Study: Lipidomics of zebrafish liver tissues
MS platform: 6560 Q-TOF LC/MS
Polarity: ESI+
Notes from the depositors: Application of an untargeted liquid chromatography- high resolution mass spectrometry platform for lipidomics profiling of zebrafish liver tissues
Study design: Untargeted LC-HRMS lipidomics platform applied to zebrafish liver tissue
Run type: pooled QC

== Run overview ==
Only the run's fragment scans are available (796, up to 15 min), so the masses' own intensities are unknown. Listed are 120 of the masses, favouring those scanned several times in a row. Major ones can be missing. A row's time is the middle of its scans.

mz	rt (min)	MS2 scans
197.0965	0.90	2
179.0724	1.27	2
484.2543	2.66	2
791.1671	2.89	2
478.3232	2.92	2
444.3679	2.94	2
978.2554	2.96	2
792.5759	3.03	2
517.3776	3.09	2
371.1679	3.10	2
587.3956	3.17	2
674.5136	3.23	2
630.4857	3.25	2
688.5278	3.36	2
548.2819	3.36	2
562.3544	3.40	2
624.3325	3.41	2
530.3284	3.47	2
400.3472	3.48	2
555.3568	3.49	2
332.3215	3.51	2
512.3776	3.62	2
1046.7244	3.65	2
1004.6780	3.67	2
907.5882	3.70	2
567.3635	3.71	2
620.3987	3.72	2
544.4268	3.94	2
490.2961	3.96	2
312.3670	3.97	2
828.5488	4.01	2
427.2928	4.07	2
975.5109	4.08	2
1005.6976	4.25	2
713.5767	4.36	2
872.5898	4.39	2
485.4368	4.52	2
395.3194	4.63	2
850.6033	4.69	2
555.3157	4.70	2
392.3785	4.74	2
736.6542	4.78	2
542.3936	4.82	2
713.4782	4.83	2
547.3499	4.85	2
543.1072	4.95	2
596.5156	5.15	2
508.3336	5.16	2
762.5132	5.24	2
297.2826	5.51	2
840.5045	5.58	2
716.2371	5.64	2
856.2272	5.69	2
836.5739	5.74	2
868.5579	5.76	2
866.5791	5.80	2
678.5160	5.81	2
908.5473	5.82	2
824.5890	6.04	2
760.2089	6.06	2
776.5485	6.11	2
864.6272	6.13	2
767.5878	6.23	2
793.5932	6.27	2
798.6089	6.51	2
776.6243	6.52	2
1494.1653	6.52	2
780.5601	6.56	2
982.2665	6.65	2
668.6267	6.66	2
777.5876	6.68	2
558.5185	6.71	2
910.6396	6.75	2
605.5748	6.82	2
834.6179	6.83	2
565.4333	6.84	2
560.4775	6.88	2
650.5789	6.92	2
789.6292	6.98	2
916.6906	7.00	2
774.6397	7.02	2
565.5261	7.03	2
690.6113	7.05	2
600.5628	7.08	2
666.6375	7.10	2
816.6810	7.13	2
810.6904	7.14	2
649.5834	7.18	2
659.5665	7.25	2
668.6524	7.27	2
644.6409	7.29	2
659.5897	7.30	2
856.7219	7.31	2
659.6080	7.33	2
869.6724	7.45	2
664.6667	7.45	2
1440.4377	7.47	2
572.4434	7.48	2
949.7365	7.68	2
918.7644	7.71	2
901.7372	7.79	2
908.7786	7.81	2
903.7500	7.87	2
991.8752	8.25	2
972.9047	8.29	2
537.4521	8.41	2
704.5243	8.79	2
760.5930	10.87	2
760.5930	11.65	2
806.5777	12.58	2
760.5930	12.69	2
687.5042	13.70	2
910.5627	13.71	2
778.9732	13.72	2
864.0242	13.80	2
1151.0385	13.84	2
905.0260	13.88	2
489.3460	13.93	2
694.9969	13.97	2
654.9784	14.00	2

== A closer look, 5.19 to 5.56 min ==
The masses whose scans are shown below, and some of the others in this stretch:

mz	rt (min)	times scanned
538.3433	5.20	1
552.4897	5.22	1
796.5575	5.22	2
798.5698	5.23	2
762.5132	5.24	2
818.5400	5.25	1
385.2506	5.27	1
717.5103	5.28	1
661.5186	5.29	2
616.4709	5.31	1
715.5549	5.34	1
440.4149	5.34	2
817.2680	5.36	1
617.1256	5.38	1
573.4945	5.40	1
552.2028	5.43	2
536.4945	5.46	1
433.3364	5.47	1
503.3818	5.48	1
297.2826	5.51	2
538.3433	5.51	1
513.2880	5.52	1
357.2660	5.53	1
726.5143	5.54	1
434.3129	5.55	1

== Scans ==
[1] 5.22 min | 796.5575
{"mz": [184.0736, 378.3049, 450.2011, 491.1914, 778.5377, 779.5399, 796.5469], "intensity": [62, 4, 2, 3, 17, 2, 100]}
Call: Probably PC 36:5;O, C44H78NO9P, as [M+H]+. (p = 0.88).
Peak assignments: 184.0736 C5H15NO4P+; 778.5377 C44H77NO8P+ (loss of H2O); 796.5469 precursor

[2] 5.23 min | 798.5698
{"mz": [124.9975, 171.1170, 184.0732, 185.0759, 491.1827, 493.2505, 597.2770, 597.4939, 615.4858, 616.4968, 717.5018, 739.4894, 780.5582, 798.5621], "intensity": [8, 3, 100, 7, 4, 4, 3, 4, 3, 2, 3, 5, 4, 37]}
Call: Likely formula C44H80NO9P ([M+H]+, ion C44H81NO9P+). A better scan would help confirm this. (p = 0.77).
Peak assignments: 184.0732 C5H15NO4P+; 739.4894 C41H72O9P+ (loss of C3H9N); 780.5582 C44H79NO8P+ (loss of H2O); 798.5621 precursor

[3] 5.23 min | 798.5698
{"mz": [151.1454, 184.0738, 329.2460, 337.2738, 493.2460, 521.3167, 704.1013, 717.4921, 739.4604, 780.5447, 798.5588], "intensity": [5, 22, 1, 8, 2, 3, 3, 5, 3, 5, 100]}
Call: Likely formula C44H80NO9P ([M+H]+, ion C44H81NO9P+). (p = 0.82).
Peak assignments: 184.0738 C5H15NO4P+; 337.2738 C21H37O3+; 493.2460 C22H40NO9P+•; 717.4921 C38H72NO9P+•; 798.5588 precursor

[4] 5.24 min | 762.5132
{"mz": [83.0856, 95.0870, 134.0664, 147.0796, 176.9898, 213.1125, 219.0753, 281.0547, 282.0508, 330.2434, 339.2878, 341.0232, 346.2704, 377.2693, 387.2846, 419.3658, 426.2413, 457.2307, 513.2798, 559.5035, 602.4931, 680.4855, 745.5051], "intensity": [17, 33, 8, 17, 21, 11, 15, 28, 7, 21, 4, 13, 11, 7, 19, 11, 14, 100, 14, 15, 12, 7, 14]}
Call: Best ion formula, uncertain: C43H73NO8P+. A better scan would help confirm this.

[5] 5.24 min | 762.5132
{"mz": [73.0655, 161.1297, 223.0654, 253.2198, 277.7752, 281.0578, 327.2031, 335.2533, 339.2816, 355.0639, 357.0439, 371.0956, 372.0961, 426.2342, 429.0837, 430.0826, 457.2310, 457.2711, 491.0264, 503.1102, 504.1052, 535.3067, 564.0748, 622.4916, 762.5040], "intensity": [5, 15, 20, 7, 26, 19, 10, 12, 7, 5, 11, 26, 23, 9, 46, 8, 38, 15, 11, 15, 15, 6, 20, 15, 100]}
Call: Best ion formula, uncertain: C43H73NO8P+.

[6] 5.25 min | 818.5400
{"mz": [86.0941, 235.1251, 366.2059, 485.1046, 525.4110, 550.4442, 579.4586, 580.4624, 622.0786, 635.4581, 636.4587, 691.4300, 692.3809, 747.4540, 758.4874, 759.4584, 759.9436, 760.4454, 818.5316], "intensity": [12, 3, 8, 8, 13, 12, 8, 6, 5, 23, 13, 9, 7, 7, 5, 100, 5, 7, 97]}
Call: Comes out with scan 1, and together they fit one molecule, C44H78NO9P, as [M+H]+ there and [M+Na]+ here. The ion is then C44H78NNaO9P+.
Peak assignments: 747.4540 C40H69NaO9P+ (loss of C4H9N); 759.4584 C41H69NaO9P+ (loss of C3H9N); 818.5316 precursor

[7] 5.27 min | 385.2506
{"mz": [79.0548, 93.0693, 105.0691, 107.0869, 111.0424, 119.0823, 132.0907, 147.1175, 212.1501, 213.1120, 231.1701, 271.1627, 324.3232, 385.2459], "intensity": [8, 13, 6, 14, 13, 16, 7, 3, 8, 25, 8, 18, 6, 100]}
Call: Fragments with one fitting formula: 147.1175 C11H15+, 105.0691 C8H9+, 93.0693 C7H9+, 79.0548 C6H7+. Formula: undetermined. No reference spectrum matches.

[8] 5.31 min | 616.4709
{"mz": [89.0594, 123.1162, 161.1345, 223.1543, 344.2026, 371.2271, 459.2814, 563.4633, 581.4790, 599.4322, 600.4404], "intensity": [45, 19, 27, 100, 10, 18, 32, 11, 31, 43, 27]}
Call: Fragments with one fitting formula: 123.1162 C9H15+, 89.0594 C4H9O2+. Commonly read as 89.0594 (polyethylene glycol unit), though other structures fit. Formula: undetermined. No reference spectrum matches.

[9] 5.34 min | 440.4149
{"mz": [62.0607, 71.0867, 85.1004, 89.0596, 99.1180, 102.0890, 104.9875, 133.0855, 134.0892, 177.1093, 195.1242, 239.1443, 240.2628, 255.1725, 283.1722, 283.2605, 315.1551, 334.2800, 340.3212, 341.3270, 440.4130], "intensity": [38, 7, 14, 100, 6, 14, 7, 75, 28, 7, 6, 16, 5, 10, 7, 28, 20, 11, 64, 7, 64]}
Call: Fragments with one fitting formula: 89.0596 C4H9O2+, 85.1004 C6H13+, 62.0607 C2H8NO+. Commonly read as 89.0596 (polyethylene glycol unit), though other structures fit. Formula: undetermined. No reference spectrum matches.

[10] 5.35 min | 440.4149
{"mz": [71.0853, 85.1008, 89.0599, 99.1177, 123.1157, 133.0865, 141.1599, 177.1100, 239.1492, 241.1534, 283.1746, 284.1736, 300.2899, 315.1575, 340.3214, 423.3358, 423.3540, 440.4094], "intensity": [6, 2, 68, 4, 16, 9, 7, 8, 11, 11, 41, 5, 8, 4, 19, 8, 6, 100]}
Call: Best ion formula, uncertain: C27H54NO3+. A better scan would help confirm this. (p = 0.69).
Peak assignments: 71.0853 C5H11+; 99.1177 C7H15+; 123.1157 C9H15+; 300.2899 C18H38NO2+; 340.3214 C21H42NO2+; 440.4094 precursor

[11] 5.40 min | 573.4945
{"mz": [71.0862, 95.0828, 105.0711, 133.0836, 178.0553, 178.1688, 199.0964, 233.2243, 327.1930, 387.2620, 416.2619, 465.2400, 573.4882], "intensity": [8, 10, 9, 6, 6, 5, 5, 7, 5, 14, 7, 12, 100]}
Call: Best ion formula, uncertain: C37H65O4+. A better scan would help confirm this.

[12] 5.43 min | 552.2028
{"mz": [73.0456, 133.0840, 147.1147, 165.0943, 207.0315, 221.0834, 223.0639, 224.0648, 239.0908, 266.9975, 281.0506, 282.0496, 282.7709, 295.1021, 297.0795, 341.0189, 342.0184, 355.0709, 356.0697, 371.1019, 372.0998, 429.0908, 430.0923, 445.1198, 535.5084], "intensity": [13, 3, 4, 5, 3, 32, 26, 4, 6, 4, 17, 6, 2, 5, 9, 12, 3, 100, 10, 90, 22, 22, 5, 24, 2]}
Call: Formula: undetermined. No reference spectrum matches. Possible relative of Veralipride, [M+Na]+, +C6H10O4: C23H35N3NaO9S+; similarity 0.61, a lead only.

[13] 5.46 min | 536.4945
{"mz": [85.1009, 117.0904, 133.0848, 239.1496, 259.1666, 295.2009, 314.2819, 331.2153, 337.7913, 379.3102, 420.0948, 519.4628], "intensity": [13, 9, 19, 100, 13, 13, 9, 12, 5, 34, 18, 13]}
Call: Likely formula C30H62O6 ([M+NH4]+, ion C30H66NO6+). A better scan would help confirm this. (p = 0.70).
Chance of each structure for C30H62O6 [M+NH4]+: 0.16 CCCCCCCCCCOCCOCCOCCOCCOCCOCCCCCCCCCC; 0.06 CCCCCCCCCCCCCCCCCCCCOCCOCCOCCOCCOCCO (in silico); 0.78 something else
Peak assignments: 85.1009 C6H13+; 117.0904 C6H13O2+; 239.1496 C10H23O6+; 519.4628 C30H63O6+ (loss of NH3)

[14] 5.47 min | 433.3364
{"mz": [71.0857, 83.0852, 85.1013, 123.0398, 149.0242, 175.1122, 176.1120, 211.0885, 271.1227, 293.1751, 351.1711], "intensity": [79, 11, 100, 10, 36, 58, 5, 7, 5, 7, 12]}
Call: Likely formula C27H44O4 ([M+H]+, ion C27H45O4+). (p = 0.80).
Chance of each structure for C27H44O4 [M+H]+: 0.20 2-O-decyl 1-O-nonyl benzene-1,2-dicarboxylate, CCCCCCCCCCOC(=O)c1ccccc1C(=O)OCCCCCCCCC; 0.09 CC(C)CCCCCCCOC(=O)c1ccccc1C(=O)OCCCCCCC(C)C; 0.05 CC(C)CCCCCCCCOC(=O)c1ccccc1C(=O)OCCCCCC(C)C; 0.05 2-(16-methyloctadecoxycarbonyl)benzoic acid, CCC(C)CCCCCCCCCCCCCCCOC(=O)c1ccccc1C(=O)O; 0.04 2-O-(6-methylheptyl) 1-O-undecyl benzene-1,2-dicarboxylate, CCCCCCCCCCCOC(=O)c1ccccc1C(=O)OCCCCCC(C)C; 0.57 something else
Peak assignments: 71.0857 C5H11+; 83.0852 C6H11+; 85.1013 C6H13+; 149.0242 C8H5O3+; 175.1122 C12H15O+; 293.1751 C17H25O4+

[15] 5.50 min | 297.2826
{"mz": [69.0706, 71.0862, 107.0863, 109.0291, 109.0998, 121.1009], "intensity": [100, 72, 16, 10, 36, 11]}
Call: Likely formula C19H36O2 ([M+H]+, ion C19H37O2+). (p = 0.88).
Peak assignments: 69.0706 C5H9+; 71.0862 C5H11+; 107.0863 C8H11+; 121.1009 C9H13+

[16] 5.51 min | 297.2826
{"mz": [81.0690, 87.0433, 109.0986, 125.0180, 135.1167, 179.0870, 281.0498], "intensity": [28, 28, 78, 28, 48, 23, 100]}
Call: Best ion formula, uncertain: C19H37O2+. A better scan would help confirm this. Some main peaks are unassigned, so the spectrum may be mixed.

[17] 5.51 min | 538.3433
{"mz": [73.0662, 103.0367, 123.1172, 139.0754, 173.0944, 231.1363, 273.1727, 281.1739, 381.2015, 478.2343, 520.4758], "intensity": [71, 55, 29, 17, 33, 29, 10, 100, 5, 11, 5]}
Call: Likely formula C29H44O8 ([M+NH4]+, ion C29H48NO8+). (p = 0.90). Likely class: Benzene and substituted derivatives. A better scan would help confirm this.
Chance of each structure for C29H44O8 [M+NH4]+: 0.18 COCC(C)OCC(O)COc1ccc(C(C)(C)c2ccc(OCC(O)COC(C)COC)cc2)cc1 (in silico); 0.82 something else
Peak assignments: 123.1172 C9H15+; 139.0754 C8H11O2+; 231.1363 C15H19O2+; 281.1739 C16H25O4+

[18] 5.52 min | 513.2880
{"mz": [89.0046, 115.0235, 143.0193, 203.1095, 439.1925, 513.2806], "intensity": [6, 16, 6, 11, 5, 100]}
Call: Best ion formula, uncertain: C28H42NaO7+. Another ion of the same compound would help confirm this.

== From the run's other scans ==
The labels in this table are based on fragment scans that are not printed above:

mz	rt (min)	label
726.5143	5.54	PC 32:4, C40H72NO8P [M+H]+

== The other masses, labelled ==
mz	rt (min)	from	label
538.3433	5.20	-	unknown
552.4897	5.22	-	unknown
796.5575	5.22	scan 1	likely PC 36:5;O, C44H78NO9P [M+H]+
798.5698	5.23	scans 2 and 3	probably C44H80NO9P [M+H]+
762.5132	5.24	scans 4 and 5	tentatively C43H73NO8P+
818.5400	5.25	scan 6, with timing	probably [M+Na]+ of the molecule that gives 796.5575 (likely PC 36:5;O)
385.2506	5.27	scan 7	unknown
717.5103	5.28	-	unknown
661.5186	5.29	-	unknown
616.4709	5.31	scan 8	unknown
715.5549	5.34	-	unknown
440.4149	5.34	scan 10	tentatively C27H54NO3+
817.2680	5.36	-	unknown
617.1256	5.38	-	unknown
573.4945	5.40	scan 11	tentatively C37H65O4+
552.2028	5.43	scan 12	unknown
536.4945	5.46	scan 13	probably C30H62O6 [M+NH4]+
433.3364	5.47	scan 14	probably C27H44O4 [M+H]+
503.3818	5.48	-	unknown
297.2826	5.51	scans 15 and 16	probably C19H36O2 [M+H]+
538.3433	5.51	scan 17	probably C29H44O8 [M+NH4]+
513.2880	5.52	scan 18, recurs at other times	tentatively C28H42NaO7+ (perhaps background, or a peak's tail)
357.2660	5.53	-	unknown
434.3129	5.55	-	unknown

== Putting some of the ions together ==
- At 5.22 min, 2 masses probably come from one molecule, likely PC 36:5;O (C44H78NO9P): 796.5575 [M+H]+ and 818.5400 [M+Na]+.